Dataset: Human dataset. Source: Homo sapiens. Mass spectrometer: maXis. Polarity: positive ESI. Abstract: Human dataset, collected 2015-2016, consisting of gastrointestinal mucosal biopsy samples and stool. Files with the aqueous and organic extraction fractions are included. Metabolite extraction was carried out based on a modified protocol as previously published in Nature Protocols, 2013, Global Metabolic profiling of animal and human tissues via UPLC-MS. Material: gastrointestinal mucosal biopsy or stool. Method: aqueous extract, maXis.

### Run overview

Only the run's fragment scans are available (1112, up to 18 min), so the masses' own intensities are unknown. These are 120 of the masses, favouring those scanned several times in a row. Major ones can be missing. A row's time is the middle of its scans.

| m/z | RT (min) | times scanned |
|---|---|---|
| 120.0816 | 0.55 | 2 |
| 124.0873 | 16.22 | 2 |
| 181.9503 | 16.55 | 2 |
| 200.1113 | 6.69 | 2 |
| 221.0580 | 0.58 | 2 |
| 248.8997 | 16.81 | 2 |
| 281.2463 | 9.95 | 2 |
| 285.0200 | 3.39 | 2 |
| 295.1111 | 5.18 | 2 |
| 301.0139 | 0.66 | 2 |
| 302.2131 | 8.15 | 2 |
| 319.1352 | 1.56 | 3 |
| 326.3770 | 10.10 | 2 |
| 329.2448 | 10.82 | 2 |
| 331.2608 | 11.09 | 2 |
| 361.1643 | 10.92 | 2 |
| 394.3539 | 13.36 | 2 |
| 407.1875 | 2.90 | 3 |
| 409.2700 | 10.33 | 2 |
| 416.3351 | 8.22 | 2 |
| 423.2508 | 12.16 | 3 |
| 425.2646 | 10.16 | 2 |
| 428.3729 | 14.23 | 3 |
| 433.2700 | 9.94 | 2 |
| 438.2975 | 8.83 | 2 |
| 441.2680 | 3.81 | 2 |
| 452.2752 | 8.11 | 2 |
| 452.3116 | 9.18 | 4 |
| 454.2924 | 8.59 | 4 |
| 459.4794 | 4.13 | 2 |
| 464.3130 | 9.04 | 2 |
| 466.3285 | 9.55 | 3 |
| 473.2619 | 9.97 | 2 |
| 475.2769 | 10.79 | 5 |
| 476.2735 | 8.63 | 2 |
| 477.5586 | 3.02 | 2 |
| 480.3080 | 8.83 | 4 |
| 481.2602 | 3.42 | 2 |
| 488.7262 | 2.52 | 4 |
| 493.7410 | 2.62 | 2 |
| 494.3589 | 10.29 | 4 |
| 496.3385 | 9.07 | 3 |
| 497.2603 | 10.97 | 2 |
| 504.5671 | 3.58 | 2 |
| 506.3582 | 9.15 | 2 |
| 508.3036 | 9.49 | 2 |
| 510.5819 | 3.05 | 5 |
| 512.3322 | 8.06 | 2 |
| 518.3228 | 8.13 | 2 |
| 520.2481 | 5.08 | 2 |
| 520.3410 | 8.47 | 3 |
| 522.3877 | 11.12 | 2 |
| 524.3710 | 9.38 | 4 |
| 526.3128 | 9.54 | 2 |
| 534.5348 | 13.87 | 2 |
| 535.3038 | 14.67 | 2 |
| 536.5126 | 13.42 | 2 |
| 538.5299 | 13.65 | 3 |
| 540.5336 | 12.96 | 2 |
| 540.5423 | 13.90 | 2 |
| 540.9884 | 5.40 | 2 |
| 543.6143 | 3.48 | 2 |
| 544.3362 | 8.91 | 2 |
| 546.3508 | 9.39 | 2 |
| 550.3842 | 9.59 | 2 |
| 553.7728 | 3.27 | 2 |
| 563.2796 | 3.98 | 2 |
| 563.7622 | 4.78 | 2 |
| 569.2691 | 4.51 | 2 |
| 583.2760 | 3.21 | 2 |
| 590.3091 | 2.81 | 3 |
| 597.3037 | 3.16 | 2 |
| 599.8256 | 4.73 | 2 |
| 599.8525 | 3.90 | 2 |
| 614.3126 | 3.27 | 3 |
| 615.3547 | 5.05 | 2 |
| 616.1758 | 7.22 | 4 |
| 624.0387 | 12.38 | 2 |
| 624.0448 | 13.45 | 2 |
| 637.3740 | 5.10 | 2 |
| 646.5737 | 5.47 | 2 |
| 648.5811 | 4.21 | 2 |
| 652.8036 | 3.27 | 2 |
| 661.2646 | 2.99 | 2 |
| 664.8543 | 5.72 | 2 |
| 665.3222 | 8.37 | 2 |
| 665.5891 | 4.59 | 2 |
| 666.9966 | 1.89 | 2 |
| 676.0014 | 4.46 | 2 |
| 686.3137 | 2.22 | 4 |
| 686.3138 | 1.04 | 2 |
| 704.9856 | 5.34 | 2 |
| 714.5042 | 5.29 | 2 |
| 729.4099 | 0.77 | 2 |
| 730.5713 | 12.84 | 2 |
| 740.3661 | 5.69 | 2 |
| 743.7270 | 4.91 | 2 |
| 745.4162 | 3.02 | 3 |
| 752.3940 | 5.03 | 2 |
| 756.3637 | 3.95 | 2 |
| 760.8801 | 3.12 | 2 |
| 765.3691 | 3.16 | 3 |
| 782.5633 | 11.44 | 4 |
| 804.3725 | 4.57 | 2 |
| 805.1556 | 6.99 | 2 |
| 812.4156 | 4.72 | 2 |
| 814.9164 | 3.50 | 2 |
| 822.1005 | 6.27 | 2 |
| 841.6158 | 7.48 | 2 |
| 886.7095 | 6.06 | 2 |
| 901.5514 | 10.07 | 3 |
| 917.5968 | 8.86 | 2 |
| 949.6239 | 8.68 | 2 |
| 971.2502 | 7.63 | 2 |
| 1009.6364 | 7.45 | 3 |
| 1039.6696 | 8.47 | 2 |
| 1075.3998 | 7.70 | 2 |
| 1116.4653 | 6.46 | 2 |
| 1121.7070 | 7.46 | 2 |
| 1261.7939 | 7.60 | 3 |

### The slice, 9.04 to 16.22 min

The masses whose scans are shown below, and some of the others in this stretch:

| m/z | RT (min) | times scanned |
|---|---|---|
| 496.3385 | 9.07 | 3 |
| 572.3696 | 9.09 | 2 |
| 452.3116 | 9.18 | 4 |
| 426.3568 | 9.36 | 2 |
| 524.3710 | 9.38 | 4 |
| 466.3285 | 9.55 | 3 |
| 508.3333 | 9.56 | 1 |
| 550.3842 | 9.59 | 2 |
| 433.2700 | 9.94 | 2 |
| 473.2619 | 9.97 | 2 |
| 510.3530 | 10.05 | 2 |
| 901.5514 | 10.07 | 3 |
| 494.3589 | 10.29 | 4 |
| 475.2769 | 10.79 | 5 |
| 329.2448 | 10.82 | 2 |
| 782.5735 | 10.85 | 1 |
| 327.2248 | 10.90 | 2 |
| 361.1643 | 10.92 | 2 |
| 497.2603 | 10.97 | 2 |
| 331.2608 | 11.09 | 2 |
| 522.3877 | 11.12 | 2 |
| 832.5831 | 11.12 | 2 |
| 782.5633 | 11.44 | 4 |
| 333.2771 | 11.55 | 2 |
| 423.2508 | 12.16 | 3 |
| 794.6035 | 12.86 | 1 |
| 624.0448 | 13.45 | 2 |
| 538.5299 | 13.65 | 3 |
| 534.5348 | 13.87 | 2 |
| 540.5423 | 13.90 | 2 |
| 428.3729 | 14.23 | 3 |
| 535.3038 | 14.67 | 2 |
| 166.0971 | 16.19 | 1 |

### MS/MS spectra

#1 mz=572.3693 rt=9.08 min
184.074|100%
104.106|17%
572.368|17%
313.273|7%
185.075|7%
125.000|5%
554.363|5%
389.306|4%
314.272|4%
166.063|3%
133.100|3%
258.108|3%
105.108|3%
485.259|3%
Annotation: Lipid LPC 22:4 (C30H54NO7P, [M+H]+); chains and positions are not fixed.
Peaks:
104.106 C5H14NO+
125.000 C2H6O4P+
313.273 C19H37O3+
554.363 C30H53NO6P+ loss of H2O
572.368 precursor

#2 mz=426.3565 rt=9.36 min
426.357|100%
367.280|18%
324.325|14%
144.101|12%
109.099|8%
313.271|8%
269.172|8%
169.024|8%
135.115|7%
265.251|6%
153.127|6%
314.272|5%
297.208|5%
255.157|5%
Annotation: Ion formula C25H48NO4+; adduct and structure open.
Peaks:
135.115 C10H15+
144.101 C7H14NO2+
153.127 C10H17O+
255.157 C14H23O4+
265.251 C18H33O+
269.172 C15H25O4+
313.271 C19H37O3+
324.325 C21H42NO+
367.280 C22H39O4+ loss of C3H9N
426.357 precursor

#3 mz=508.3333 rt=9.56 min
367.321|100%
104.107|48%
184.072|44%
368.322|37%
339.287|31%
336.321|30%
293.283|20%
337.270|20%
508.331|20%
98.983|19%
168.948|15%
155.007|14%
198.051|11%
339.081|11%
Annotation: Fragments with one fitting formula: 104.107 C5H14NO+. Commonly read as 104.107 (choline), though other structures fit.

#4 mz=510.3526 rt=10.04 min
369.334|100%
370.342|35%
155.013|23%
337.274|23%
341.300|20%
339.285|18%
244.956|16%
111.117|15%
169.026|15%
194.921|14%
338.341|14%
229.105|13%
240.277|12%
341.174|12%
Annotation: Ion formula probably C25H53NO7P+.
Peaks:
111.117 C8H15+
169.026 C4H10O5P+
338.341 C22H44NO+
339.285 C21H39O3+
341.174 C14H30O7P+
369.334 C23H45O3+

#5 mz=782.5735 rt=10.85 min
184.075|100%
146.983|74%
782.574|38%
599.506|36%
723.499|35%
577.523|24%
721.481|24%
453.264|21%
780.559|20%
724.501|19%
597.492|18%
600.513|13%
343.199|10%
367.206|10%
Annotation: Ion formula probably C44H81NO8P+. A better scan would help confirm this.
Peaks:
146.983 C4H4O4P+
367.206 C27H27O+
723.499 C41H72O8P+ loss of C3H9N
782.574 precursor

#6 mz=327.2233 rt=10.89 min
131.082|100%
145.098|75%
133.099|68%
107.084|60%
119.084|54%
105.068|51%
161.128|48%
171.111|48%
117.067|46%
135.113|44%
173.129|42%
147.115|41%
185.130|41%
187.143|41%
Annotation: Not annotated.

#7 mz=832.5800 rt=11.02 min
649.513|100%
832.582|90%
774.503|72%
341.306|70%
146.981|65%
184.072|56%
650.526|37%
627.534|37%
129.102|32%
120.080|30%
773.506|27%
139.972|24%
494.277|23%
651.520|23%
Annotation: Tentatively the lipid PC O-38:5;O (C46H84NO8P, [M+Na]+).
Peaks:
146.981 C2H5NaO4P+
341.306 C21H41O3+
773.506 C43H75NaO8P+ loss of C3H9N
774.503 C42H74NNaO8P+ loss of C4H10
832.582 precursor

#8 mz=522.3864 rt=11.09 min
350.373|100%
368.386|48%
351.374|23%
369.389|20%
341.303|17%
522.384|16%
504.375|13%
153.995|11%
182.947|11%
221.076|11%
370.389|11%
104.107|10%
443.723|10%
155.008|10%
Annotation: Ion formula C27H57NO6P+; adduct and structure open. A better scan would help confirm this.

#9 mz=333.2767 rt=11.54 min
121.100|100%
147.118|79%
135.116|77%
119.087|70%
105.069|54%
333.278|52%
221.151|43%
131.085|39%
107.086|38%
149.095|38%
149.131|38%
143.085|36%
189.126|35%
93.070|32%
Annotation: Ion formula C22H37O2+; adduct and structure open. Likely class: Fatty Acyls.
Peaks:
93.070 C7H9+
105.069 C8H9+
107.086 C8H11+
121.100 C9H13+
131.085 C10H11+
135.116 C10H15+
143.085 C11H11+
149.095 C10H13O+
149.131 C11H17+
189.126 C13H17O+
333.278 precursor

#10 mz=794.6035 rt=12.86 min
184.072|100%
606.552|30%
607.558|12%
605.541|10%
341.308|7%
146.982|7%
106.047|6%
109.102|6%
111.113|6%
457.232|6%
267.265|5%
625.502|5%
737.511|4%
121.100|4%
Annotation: C46H85NO7P+; most likely C46H84NO7P as [M+H]+. No structure assigned.
Peaks:
109.102 C8H13+
146.982 C4H4O4P+
184.072 C5H15NO4P+
267.265 C18H35O+
457.232 C23H38O7P+
606.552 C35H77NO4P+

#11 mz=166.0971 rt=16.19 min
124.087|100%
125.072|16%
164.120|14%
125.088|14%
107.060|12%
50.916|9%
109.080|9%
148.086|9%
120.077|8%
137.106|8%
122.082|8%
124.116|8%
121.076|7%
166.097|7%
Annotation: C8H12N3O+; most likely C8H11N3O as [M+H]+. No structure assigned.
Possible structures for C8H11N3O [M+H]+ (probability):
N-(2,4-diaminophenyl)acetamide, CC(=O)Nc1ccc(N)cc1N 0.06
CC(=O)Nc1cc(C)cc(N)n1 (in silico) 0.03
CC(=O)Nc1ccc(C)c(N)n1 (in silico) 0.03
CC(=O)Nc1c(N)cccc1N (in silico) 0.03
something else 0.85
Peaks:
107.060 C6H7N2+ loss of C2H5NO
121.076 C7H9N2+ loss of CH3NO
124.087 C6H10N3+ loss of C2H2O
125.072 C6H9N2O+ loss of C2H3N
148.086 C8H10N3+ loss of H2O
166.097 precursor

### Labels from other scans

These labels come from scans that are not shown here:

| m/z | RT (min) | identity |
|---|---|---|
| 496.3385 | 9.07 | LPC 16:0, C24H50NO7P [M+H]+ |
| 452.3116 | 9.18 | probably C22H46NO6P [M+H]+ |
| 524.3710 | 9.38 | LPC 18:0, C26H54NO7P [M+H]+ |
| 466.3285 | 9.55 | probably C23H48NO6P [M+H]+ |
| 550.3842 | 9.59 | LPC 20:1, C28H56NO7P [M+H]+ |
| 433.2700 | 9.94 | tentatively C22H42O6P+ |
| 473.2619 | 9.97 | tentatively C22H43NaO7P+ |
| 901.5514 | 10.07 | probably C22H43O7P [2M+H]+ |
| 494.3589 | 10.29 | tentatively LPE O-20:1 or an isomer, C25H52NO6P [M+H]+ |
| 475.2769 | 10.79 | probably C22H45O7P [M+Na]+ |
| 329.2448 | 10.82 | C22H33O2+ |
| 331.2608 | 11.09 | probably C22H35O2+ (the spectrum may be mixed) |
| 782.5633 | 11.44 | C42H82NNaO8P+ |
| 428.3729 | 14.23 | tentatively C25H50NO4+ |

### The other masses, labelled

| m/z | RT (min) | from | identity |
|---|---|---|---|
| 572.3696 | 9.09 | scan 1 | LPC 22:4, C30H54NO7P [M+H]+ |
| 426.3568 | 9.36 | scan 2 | C25H48NO4+ |
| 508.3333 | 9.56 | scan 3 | unknown |
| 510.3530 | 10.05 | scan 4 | tentatively C25H53NO7P+ |
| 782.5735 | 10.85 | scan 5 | tentatively C44H81NO8P+ |
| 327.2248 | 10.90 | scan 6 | unknown |
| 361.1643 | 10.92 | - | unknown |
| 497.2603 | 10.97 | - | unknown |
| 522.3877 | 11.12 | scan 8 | probably C27H57NO6P+ |
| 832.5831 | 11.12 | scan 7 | tentatively PC O-38:5;O, C46H84NO8P [M+Na]+ |
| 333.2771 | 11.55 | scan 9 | C22H37O2+ |
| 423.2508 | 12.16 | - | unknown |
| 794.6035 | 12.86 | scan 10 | probably C46H84NO7P [M+H]+ |
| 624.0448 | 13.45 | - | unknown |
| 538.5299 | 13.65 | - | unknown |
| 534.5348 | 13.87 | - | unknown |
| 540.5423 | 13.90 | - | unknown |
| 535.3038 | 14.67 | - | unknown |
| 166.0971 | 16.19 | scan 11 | probably C8H11N3O [M+H]+ |